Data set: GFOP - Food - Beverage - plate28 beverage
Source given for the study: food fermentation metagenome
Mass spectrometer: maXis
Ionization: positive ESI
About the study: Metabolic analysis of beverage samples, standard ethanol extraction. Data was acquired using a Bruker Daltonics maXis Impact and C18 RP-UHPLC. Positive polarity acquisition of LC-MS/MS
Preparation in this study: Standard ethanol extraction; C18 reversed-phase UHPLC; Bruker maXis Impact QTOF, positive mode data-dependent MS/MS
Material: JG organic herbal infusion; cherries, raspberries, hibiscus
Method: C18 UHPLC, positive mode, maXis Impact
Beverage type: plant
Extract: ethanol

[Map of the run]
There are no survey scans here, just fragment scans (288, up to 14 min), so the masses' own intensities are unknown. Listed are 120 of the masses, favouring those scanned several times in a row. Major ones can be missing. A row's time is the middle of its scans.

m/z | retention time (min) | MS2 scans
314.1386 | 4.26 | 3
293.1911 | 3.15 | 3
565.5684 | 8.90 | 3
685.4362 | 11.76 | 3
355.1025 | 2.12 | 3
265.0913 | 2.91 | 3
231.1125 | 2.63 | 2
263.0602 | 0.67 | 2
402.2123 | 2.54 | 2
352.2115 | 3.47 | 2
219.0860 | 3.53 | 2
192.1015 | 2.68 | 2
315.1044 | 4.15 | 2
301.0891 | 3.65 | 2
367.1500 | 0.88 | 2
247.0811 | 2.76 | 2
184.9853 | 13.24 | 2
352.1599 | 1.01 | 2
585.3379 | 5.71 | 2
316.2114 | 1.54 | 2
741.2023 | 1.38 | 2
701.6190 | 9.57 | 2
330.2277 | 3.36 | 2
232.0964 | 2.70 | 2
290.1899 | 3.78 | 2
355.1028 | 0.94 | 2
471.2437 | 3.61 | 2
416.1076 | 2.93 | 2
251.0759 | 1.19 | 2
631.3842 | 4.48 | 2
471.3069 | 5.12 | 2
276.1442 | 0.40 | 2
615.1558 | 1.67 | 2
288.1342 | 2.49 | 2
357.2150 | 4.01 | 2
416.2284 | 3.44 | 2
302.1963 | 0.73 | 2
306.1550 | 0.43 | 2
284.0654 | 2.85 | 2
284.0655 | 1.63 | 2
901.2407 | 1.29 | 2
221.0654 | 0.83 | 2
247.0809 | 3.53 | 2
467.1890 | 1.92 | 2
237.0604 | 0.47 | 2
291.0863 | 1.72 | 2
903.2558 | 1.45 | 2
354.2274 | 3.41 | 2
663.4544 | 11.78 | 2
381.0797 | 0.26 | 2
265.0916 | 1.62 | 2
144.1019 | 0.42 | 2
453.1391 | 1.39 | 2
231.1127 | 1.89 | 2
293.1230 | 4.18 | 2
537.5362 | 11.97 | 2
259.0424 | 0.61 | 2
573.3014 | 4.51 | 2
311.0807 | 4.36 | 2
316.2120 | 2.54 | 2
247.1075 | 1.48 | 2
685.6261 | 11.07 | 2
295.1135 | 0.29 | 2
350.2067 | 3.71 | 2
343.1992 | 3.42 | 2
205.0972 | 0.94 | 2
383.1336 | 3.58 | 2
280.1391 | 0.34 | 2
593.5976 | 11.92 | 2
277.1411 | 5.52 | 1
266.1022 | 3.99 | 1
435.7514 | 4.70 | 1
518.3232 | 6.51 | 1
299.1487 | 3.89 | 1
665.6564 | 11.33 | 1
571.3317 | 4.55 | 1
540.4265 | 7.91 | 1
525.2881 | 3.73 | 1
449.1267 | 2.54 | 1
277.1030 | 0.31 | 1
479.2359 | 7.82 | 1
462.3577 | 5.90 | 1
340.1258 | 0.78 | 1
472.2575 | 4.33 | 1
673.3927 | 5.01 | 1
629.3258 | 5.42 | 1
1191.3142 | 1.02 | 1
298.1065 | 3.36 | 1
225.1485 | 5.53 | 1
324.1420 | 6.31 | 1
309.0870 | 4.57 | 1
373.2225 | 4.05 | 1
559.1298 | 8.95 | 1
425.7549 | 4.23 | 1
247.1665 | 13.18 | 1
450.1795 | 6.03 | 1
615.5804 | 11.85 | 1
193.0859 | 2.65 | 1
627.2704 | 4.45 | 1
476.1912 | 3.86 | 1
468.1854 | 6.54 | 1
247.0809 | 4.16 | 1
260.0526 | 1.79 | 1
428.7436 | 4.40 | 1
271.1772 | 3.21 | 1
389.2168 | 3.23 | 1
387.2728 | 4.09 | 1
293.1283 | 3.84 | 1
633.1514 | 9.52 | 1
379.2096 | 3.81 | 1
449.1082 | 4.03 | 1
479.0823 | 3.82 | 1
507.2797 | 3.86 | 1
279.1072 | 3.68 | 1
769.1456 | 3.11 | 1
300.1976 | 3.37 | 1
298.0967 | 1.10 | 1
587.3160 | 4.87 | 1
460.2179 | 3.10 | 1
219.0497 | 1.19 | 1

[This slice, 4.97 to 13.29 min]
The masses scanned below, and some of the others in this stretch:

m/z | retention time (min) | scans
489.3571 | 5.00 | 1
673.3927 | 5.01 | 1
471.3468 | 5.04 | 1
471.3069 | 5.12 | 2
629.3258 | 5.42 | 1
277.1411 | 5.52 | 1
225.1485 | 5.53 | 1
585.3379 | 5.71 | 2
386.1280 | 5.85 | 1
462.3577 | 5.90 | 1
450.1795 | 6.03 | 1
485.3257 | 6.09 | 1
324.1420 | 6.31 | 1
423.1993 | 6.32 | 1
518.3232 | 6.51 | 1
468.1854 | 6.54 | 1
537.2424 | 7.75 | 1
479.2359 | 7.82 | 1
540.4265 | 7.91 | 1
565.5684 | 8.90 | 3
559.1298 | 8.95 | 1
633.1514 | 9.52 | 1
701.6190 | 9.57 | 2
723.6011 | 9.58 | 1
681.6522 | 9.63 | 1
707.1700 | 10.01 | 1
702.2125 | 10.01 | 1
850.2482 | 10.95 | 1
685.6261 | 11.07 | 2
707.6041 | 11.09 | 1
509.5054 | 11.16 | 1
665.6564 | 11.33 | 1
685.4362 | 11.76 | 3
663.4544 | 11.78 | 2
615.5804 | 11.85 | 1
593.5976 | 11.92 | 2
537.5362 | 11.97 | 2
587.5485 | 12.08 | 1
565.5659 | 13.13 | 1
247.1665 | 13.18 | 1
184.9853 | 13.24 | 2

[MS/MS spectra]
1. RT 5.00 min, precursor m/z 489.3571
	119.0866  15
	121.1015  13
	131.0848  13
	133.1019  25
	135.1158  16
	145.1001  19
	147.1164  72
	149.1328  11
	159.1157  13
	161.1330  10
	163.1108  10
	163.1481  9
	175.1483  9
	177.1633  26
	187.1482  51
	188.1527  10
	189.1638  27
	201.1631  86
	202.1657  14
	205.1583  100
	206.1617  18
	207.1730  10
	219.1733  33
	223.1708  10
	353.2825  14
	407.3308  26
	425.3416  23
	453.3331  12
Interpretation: euscaphic acid, CC1CCC2(C(=O)O)CCC3(C)C(=CCC4C5(C)CC(O)C(O)C(C)(C)C5CCC43C)C2C1(C)O or a close isomer (C30H48O5, [M+H]+). Likely class: Prenol lipids.
Chance of each structure for C30H48O5 [M+H]+: euscaphic acid, CC1CCC2(C(=O)O)CCC3(C)C(=CCC4C5(C)CC(O)C(O)C(C)(C)C5CCC43C)C2C1(C)O (50%); arjunic acid, CC1(C)CCC2(C(=O)O)CCC3(C)C(=CCC4C5(C)CC(O)C(O)C(C)(C)C5CCC43C)C2C1O (7%); CC(C(=O)O)C1(O)CCC2C3=CCC4C5(C)CC(O)C(O)C(C)(C)C5CCC4(C)C3(C)CCC21C (4%); CC1(C)CCC2(C(=O)O)CCC3(C)C(=CCC4C5(C)CC(O)C(O)C(C)(C)C5CCC43C)C2(O)C1 (4%); not listed (35%)
Peak assignments: m/z 425.3416 C29H45O2+; m/z 407.3308 C29H43O+; m/z 219.1733 C15H23O+; m/z 205.1583 C14H21O+; m/z 201.1631 C15H21+; m/z 189.1638 C14H21+; m/z 187.1482 C14H19+; m/z 177.1633 C13H21+; m/z 175.1483 C13H19+; m/z 163.1481 C12H19+; m/z 163.1108 C11H15O+; m/z 161.1330 C12H17+; m/z 149.1328 C11H17+; m/z 147.1164 C11H15+; m/z 135.1158 C10H15+; m/z 133.1019 C10H13+; m/z 131.0848 C10H11+; m/z 121.1015 C9H13+

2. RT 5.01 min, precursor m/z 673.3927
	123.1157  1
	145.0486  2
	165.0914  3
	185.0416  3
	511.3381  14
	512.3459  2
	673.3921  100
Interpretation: Likely formula C36H58O10 ([M+Na]+, ion C36H58NaO10+). Likely class: Prenol lipids.
Chance of each structure for C36H58O10 [M+Na]+: Pedunculoside, CC1CCC2(C(=O)OC3OC(CO)C(O)C(O)C3O)CCC3(C)C(=CCC4C5(C)CCC(O)C(C)(CO)C5CCC43C)C2C1(C)O (7%); CC1C(CO)CCC2(C(=O)OC3OC(CO)C(O)C(O)C3O)CCC3(C)C(=CCC4C5(C)CC(O)C(O)C(C)(C)C5CCC43C)C12 (4%); Rosamultin, CC1CCC2(C(=O)OC3OC(CO)C(O)C(O)C3O)CCC3(C)C(=CCC4C5(C)CC(O)C(O)C(C)(C)C5CCC43C)C2C1(C)O (3%); not listed (86%)
Peak assignments: m/z 673.3921 precursor; m/z 512.3459 C30H49NaO5+•; m/z 511.3381 C30H48NaO5+; m/z 185.0416 C6H10NaO5+; m/z 165.0914 C10H13O2+; m/z 145.0486 C6H9O4+

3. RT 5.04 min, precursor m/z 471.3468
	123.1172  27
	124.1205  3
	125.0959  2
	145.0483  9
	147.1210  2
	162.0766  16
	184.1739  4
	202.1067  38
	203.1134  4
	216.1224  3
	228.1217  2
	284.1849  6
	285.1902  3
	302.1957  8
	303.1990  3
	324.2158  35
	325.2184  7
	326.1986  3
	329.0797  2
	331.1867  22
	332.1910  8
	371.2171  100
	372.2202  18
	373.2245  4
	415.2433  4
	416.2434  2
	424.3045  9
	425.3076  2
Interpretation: Ion formula C30H47O4+; adduct and structure open. This ion alone may not settle the call. Much of the strong signal is not assigned to this ion.

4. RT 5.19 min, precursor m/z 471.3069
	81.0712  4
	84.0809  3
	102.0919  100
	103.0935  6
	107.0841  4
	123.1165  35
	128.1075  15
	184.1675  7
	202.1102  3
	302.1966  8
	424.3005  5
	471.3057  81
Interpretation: Likely formula C24H42N2O7 ([M+H]+, ion C24H43N2O7+).
Peak assignments: m/z 471.3057 precursor; m/z 302.1966 C15H28NO5+; m/z 128.1075 C7H14NO+; m/z 123.1165 C9H15+; m/z 102.0919 C5H12NO+

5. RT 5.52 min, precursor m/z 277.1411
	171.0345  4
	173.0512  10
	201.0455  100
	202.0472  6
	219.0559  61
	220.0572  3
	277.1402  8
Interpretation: Ion formula C14H22NaO4+; adduct and structure open. This ion alone may not settle the call. Much of the strong signal is not assigned to this ion.

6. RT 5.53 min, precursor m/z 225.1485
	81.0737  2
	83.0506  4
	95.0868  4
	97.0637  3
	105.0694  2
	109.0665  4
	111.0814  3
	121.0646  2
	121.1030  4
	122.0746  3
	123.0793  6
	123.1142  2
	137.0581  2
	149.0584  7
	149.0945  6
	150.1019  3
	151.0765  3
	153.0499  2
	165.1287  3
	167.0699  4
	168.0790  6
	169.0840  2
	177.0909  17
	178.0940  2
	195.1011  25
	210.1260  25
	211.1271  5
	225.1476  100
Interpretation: Tentative composition C13H21O3+. This spectrum alone may not be enough to confirm it.

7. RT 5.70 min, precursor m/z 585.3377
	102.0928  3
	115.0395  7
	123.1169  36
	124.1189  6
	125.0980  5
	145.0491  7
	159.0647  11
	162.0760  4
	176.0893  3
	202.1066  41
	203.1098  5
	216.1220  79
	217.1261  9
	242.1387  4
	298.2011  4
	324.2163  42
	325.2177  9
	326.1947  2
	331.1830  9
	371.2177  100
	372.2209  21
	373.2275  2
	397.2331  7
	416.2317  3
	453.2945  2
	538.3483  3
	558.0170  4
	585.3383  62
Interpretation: By mass alone: 145.0491 C6H9O4+, 123.1169 C9H15+.

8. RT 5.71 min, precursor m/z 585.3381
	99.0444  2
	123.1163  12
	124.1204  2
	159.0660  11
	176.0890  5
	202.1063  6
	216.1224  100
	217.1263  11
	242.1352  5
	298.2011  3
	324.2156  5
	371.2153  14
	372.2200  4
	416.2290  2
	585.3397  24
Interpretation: By mass alone: 159.0660 C8H7N4+, 123.1163 C9H15+.

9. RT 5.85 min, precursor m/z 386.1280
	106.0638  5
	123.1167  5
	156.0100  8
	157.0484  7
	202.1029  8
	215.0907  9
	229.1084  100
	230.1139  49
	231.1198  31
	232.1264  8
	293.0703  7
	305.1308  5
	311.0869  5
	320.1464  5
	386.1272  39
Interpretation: Likely formula C18H19N5O3S ([M+H]+, ion C18H20N5O3S+).
Chance of each structure for C18H19N5O3S [M+H]+: Nc1ccc(S(=O)(=O)Nc2nc3ccccc3nc2N2CCOCC2)cc1 (11%); not listed (89%)
Peak assignments: m/z 386.1272 precursor; m/z 293.0703 C12H13N4O3S+; m/z 231.1198 C15H19S+; m/z 229.1084 C12H13N4O+; m/z 123.1167 C9H15+

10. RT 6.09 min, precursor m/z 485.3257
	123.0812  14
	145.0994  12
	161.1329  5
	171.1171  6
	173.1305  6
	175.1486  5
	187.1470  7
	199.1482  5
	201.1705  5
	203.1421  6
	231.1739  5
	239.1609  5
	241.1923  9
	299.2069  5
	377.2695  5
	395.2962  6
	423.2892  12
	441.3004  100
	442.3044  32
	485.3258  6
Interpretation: Ion formula C30H45O5+; adduct and structure open.
Peak assignments: m/z 485.3258 precursor; m/z 441.3004 C28H41O4+; m/z 423.2892 C28H39O3+; m/z 377.2695 C23H37O4+; m/z 231.1739 C16H23O+; m/z 203.1421 C14H19O+; m/z 199.1482 C15H19+; m/z 175.1486 C13H19+; m/z 171.1171 C13H15+; m/z 161.1329 C12H17+; m/z 123.0812 C8H11O+

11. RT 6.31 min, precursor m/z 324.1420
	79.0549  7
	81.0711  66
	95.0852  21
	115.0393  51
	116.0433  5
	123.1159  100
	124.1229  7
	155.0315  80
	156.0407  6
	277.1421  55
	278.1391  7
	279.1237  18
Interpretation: Tentative composition C14H23NNaO6+. This spectrum alone may not be enough to confirm it.
Peak assignments: m/z 155.0315 C5H8NaO4+; m/z 123.1159 C9H15+; m/z 115.0393 C5H7O3+; m/z 95.0852 C7H11+; m/z 79.0549 C6H7+

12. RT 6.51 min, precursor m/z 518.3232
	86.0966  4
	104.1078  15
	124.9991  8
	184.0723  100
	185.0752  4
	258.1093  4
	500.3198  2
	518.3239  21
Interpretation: Level 3: LPC 18:3 | C26H48NO7P | [M+H]+.
Peak assignments: m/z 518.3239 precursor; m/z 258.1093 C8H21NO6P+; m/z 184.0723 C5H15NO4P+; m/z 124.9991 C2H6O4P+; m/z 104.1078 C5H14NO+; m/z 86.0966 C5H12N+

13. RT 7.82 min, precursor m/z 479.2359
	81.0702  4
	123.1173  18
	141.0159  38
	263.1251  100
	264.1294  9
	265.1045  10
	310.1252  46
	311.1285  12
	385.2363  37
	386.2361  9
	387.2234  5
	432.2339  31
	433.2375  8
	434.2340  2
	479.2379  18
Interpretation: Likely formula C22H36N2O8 ([M+Na]+, ion C22H36N2NaO8+).
Peak assignments: m/z 479.2379 precursor; m/z 310.1252 C13H21NNaO6+; m/z 265.1045 C12H18NaO5+; m/z 263.1251 C13H20NaO4+; m/z 141.0159 C4H6NaO4+; m/z 123.1173 C9H15+; m/z 81.0702 C6H9+

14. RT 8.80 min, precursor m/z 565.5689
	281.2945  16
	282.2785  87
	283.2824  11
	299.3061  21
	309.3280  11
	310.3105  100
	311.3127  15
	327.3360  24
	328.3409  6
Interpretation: Tentatively N-[2-(hexadecanoylamino)ethyl]octadecanamide, CCCCCCCCCCCCCCCCCC(=O)NCCNC(=O)CCCCCCCCCCCCCCC or a related isomer (C36H72N2O2, [M+H]+).
Peak assignments: m/z 327.3360 C20H43N2O+; m/z 310.3105 C20H40NO+; m/z 299.3061 C18H39N2O+; m/z 282.2785 C18H36NO+; m/z 281.2945 C18H37N2+

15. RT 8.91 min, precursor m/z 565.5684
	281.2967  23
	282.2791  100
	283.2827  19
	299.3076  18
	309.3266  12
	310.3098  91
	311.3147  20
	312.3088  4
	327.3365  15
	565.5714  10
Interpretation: Tentatively N-[2-(hexadecanoylamino)ethyl]octadecanamide, CCCCCCCCCCCCCCCCCC(=O)NCCNC(=O)CCCCCCCCCCCCCCC or a related isomer (C36H72N2O2, [M+H]+). Likely class: Fatty Acyls.
Peak assignments: m/z 565.5714 precursor; m/z 327.3365 C20H43N2O+; m/z 310.3098 C20H40NO+; m/z 309.3266 C20H41N2+; m/z 282.2791 C18H36NO+

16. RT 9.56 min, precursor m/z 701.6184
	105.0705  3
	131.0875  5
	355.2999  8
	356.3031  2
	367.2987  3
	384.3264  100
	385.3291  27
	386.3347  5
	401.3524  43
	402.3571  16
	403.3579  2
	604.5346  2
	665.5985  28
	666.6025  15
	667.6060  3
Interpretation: Tentative composition C44H81N2O4+.
Chance of each structure for C44H80N2O4 [M+H]+: CCCCCCC(O)CCCCCCCCCCC(=O)NCc1cccc(CNC(=O)CCCCCCCCCCC(O)CCCCCC)c1 (28%); CCCCCCC(O)CCCCCCCCCCC(=O)NCc1ccc(CNC(=O)CCCCCCCCCCC(O)CCCCCC)cc1 (17%); CCCCCCCC(O)CCCCCCCCCC(=O)NCc1cccc(CNC(=O)CCCCCCCCCC(O)CCCCCCC)c1 (3%); not listed (52%)
Peak assignments: m/z 665.5985 C44H77N2O2+; m/z 401.3524 C26H45N2O+; m/z 384.3264 C26H42NO+; m/z 355.2999 C25H39O+

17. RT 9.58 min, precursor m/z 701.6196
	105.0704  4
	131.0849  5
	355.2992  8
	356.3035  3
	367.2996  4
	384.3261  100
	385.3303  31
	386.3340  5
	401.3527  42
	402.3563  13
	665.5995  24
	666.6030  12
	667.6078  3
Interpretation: Tentative composition C44H81N2O4+.
Chance of each structure for C44H80N2O4 [M+H]+: CCCCCCC(O)CCCCCCCCCCC(=O)NCc1cccc(CNC(=O)CCCCCCCCCCC(O)CCCCCC)c1 (28%); CCCCCCC(O)CCCCCCCCCCC(=O)NCc1ccc(CNC(=O)CCCCCCCCCCC(O)CCCCCC)cc1 (17%); CCCCCCCC(O)CCCCCCCCCC(=O)NCc1cccc(CNC(=O)CCCCCCCCCC(O)CCCCCCC)c1 (3%); not listed (52%)
Peak assignments: m/z 665.5995 C44H77N2O2+; m/z 401.3527 C26H45N2O+; m/z 384.3261 C26H42NO+; m/z 367.2996 C26H39O+; m/z 355.2992 C25H39O+; m/z 131.0849 C10H11+

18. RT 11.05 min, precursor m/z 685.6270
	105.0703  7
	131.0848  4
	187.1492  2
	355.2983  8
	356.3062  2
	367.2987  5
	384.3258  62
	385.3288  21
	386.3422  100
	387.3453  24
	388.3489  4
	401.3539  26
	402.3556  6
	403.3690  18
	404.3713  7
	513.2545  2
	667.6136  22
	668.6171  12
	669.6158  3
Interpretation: Tentative composition C44H81N2O3+.
Chance of each structure for C44H80N2O3 [M+H]+: CCCCCCCCCCCCCCCCCC(=O)NCc1cccc(CNC(=O)CCCCCCCCCCC(O)CCCCCC)c1 (26%); not listed (74%)
Peak assignments: m/z 667.6136 C44H79N2O2+; m/z 403.3690 C26H47N2O+; m/z 386.3422 C26H44NO+; m/z 384.3258 C26H42NO+; m/z 367.2987 C26H39O+; m/z 355.2983 C25H39O+; m/z 131.0848 C10H11+; m/z 105.0703 C8H9+

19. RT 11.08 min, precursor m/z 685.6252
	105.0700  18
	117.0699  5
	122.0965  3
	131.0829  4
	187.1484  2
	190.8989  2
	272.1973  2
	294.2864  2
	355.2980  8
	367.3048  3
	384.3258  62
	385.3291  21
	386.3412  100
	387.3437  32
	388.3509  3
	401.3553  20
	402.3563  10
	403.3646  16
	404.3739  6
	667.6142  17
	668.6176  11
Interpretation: Tentative composition C44H81N2O3+.
Chance of each structure for C44H80N2O3 [M+H]+: CCCCCCCCCCCCCCCCCC(=O)NCc1cccc(CNC(=O)CCCCCCCCCCC(O)CCCCCC)c1 (26%); not listed (74%)
Peak assignments: m/z 667.6142 C44H79N2O2+; m/z 386.3412 C26H44NO+; m/z 384.3258 C26H42NO+; m/z 117.0699 C9H9+; m/z 105.0700 C8H9+

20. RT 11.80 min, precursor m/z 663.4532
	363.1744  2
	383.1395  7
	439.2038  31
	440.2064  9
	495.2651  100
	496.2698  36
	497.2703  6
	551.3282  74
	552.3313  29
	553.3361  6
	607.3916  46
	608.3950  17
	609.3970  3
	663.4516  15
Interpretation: [M+H]+ of Tris(2,4-di-tert-butylphenyl)phosphate (C42H63O4P); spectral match. CC(C)(C)c1ccc(OP(=O)(Oc2ccc(C(C)(C)C)cc2C(C)(C)C)Oc2ccc(C(C)(C)C)cc2C(C)(C)C)c(C(C)(C)C)c1.
Peak assignments: m/z 663.4516 precursor; m/z 607.3916 C38H56O4P+; m/z 551.3282 C34H48O4P+; m/z 495.2651 C30H40O4P+; m/z 439.2038 C26H32O4P+; m/z 383.1395 C22H24O4P+

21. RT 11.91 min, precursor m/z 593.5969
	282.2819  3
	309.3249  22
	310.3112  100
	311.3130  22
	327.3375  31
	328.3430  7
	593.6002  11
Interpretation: [M+H]+ of C38H76N2O2; probably CCCCCCCCCCCCCCCCCC(=O)NCCNC(=O)CCCCCCCCCCCCCCCCC or a near isomer.
Peak assignments: m/z 593.6002 precursor; m/z 327.3375 C20H43N2O+; m/z 310.3112 C20H40NO+

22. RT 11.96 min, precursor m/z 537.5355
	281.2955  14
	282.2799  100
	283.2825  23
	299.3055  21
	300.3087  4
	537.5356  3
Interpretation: Tentatively N-[2-(hexadecanoylamino)ethyl]hexadecanamide, CCCCCCCCCCCCCCCC(=O)NCCNC(=O)CCCCCCCCCCCCCCC or a related isomer (C34H68N2O2, [M+H]+).
Peak assignments: m/z 537.5356 precursor; m/z 299.3055 C18H39N2O+; m/z 282.2799 C18H36NO+; m/z 281.2955 C18H37N2+

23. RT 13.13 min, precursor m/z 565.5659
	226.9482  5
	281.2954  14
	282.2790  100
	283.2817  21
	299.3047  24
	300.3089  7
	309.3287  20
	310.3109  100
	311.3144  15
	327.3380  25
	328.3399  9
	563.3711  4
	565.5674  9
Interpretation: Tentatively N-[2-(hexadecanoylamino)ethyl]octadecanamide, CCCCCCCCCCCCCCCCCC(=O)NCCNC(=O)CCCCCCCCCCCCCCC or a related isomer (C36H72N2O2, [M+H]+). Likely class: Fatty Acyls.
Chance of each structure for C36H72N2O2 [M+H]+: N-[2-(hexadecanoylamino)ethyl]octadecanamide, CCCCCCCCCCCCCCCCCC(=O)NCCNC(=O)CCCCCCCCCCCCCCC (43%); not listed (57%)
Peak assignments: m/z 565.5674 precursor; m/z 310.3109 C20H40NO+; m/z 299.3047 C18H39N2O+; m/z 282.2790 C18H36NO+; m/z 281.2954 C18H37N2+

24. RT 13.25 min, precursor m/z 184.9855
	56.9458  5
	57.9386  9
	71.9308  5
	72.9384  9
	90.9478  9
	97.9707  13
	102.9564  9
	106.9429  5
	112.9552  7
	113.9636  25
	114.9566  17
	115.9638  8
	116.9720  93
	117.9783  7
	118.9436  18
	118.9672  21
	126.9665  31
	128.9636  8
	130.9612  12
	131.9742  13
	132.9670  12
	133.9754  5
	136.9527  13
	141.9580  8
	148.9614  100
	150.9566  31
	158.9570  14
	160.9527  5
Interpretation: Likely inorganic or metal-containing ion.

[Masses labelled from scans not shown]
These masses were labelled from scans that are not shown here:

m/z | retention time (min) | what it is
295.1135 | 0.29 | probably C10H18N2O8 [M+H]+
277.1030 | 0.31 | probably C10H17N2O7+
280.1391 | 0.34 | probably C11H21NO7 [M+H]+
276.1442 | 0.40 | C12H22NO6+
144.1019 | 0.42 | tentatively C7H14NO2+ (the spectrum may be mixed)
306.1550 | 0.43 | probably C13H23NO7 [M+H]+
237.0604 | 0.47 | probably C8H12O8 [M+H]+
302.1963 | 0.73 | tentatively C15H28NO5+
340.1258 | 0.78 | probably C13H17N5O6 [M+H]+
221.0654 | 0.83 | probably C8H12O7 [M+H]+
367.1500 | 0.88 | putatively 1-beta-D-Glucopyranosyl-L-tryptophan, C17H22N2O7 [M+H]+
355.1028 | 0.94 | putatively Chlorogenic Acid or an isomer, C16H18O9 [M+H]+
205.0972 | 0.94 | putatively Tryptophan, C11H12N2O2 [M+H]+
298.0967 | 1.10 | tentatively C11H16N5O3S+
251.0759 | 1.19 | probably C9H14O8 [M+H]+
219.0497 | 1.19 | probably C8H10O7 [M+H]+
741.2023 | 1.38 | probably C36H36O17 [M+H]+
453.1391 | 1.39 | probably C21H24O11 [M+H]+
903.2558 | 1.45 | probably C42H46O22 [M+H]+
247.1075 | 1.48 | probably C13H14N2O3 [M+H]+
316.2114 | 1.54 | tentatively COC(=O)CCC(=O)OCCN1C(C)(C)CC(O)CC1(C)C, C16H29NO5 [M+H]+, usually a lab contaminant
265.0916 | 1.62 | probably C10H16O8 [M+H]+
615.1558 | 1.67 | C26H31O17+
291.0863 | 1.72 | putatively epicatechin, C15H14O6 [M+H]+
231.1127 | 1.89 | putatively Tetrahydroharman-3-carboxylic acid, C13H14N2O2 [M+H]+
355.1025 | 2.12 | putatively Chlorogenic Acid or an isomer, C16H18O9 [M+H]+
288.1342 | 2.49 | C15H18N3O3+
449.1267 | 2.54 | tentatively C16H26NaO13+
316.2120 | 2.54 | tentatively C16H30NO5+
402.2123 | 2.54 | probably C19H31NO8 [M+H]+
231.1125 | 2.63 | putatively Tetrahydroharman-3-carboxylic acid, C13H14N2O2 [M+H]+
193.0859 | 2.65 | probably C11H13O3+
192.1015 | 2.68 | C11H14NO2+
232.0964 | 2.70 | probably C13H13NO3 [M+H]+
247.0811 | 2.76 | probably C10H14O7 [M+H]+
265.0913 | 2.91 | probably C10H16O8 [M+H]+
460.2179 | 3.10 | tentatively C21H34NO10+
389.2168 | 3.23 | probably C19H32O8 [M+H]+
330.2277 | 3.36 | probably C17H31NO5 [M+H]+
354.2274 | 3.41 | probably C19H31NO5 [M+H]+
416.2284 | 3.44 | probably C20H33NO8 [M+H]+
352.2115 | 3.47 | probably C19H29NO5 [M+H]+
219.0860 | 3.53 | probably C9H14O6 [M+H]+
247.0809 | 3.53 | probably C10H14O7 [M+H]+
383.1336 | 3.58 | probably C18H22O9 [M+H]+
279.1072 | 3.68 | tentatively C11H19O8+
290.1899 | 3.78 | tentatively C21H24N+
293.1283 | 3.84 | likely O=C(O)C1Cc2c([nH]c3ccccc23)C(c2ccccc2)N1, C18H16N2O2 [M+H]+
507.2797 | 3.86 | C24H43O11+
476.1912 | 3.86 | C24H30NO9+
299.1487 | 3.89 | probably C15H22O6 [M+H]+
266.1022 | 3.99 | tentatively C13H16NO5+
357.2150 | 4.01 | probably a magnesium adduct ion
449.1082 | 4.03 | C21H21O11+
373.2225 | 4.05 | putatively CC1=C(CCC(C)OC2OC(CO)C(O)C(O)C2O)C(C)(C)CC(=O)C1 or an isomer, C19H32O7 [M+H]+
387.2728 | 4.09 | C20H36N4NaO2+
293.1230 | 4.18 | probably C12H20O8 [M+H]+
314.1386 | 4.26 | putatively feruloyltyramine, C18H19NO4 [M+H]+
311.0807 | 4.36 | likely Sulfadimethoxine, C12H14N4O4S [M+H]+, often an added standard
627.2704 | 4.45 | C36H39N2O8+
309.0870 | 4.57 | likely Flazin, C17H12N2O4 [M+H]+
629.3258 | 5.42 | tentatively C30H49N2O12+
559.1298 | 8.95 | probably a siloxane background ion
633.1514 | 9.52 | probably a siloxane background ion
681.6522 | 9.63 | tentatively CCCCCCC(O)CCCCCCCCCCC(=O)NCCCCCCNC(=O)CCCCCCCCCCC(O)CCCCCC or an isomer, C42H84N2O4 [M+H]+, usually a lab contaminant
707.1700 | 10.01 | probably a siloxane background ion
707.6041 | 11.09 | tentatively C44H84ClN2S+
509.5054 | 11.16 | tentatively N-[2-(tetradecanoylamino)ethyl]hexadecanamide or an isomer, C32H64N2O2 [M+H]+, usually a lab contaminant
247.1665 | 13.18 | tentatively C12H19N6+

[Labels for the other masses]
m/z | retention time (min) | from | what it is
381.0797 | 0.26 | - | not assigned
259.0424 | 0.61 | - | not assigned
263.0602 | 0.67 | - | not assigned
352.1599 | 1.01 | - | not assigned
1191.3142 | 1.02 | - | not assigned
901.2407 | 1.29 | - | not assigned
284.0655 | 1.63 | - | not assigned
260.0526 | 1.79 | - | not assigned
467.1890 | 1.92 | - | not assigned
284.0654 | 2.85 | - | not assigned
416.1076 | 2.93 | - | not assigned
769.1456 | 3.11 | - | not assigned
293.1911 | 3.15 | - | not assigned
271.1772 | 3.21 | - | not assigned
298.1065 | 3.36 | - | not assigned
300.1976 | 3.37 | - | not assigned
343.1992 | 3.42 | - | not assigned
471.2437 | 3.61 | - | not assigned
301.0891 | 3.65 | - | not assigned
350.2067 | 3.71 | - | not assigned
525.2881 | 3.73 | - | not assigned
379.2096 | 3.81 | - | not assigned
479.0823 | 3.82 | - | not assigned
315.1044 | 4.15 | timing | probably [M+Na]+ of the molecule that gives 293.1230 (C12H20O8)
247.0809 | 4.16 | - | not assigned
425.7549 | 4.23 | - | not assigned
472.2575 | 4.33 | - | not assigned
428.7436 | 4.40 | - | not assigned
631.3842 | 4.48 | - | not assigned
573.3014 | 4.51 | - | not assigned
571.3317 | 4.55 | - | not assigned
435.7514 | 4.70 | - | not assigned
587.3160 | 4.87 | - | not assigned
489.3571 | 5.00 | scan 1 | euscaphic acid or an isomer, C30H48O5 [M+H]+
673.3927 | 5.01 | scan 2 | probably C36H58O10 [M+Na]+
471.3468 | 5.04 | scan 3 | probably C30H47O4+ (the spectrum may be mixed)
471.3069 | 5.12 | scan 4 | probably C24H42N2O7 [M+H]+
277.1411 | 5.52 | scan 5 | probably C14H22NaO4+ (the spectrum may be mixed)
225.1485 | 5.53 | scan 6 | tentatively C13H21O3+
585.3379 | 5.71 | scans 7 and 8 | not assigned
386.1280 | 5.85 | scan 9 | probably C18H19N5O3S [M+H]+
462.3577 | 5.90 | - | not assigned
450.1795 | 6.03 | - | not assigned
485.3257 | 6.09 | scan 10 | C30H45O5+
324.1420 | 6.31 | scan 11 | tentatively C14H23NNaO6+
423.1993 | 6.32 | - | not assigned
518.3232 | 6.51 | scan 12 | LPC 18:3, C26H48NO7P [M+H]+
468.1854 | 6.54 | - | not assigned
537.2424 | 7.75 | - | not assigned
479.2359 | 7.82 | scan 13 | probably C22H36N2O8 [M+Na]+
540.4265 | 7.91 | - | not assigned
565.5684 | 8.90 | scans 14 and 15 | tentatively N-[2-(hexadecanoylamino)ethyl]octadecanamide or an isomer, C36H72N2O2 [M+H]+, usually a lab contaminant
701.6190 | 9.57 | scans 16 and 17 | tentatively C44H81N2O4+
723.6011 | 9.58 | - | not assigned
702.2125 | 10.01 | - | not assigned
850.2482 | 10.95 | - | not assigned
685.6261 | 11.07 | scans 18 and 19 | tentatively C44H81N2O3+
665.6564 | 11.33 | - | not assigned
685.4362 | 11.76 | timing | probably [M+Na]+ of the molecule that gives 663.4544 (putatively Tris(2,4-di-tert-butylphenyl)phosphate), usually a lab contaminant
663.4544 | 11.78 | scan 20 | putatively Tris(2,4-di-tert-butylphenyl)phosphate, C42H63O4P [M+H]+, usually a lab contaminant
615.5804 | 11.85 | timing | probably [M+Na]+ of the molecule that gives 593.5976 (C38H76N2O2), usually a lab contaminant
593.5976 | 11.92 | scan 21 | likely CCCCCCCCCCCCCCCCCC(=O)NCCNC(=O)CCCCCCCCCCCCCCCCC or an isomer, C38H76N2O2 [M+H]+, usually a lab contaminant
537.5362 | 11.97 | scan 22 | tentatively N-[2-(hexadecanoylamino)ethyl]hexadecanamide or an isomer, C34H68N2O2 [M+H]+, usually a lab contaminant
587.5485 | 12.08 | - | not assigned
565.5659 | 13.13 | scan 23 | tentatively N-[2-(hexadecanoylamino)ethyl]octadecanamide or an isomer, C36H72N2O2 [M+H]+, usually a lab contaminant
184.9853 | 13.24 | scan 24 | probably an inorganic or metal-containing ion

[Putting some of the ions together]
- At 4.18 min, 2 masses probably come from one molecule, C12H20O8: 293.1230 [M+H]+ and 315.1044 [M+Na]+.
- At 11.78 min, 2 masses probably come from one molecule, putatively Tris(2,4-di-tert-butylphenyl)phosphate (C42H63O4P), usually a lab contaminant: 663.4544 [M+H]+ and 685.4362 [M+Na]+.
- At 11.92 min, 2 masses probably come from one molecule, likely CCCCCCCCCCCCCCCCCC(=O)NCCNC(=O)CCCCCCCCCCCCCCCCC or an isomer (C38H76N2O2), usually a lab contaminant: 593.5976 [M+H]+ and 615.5804 [M+Na]+.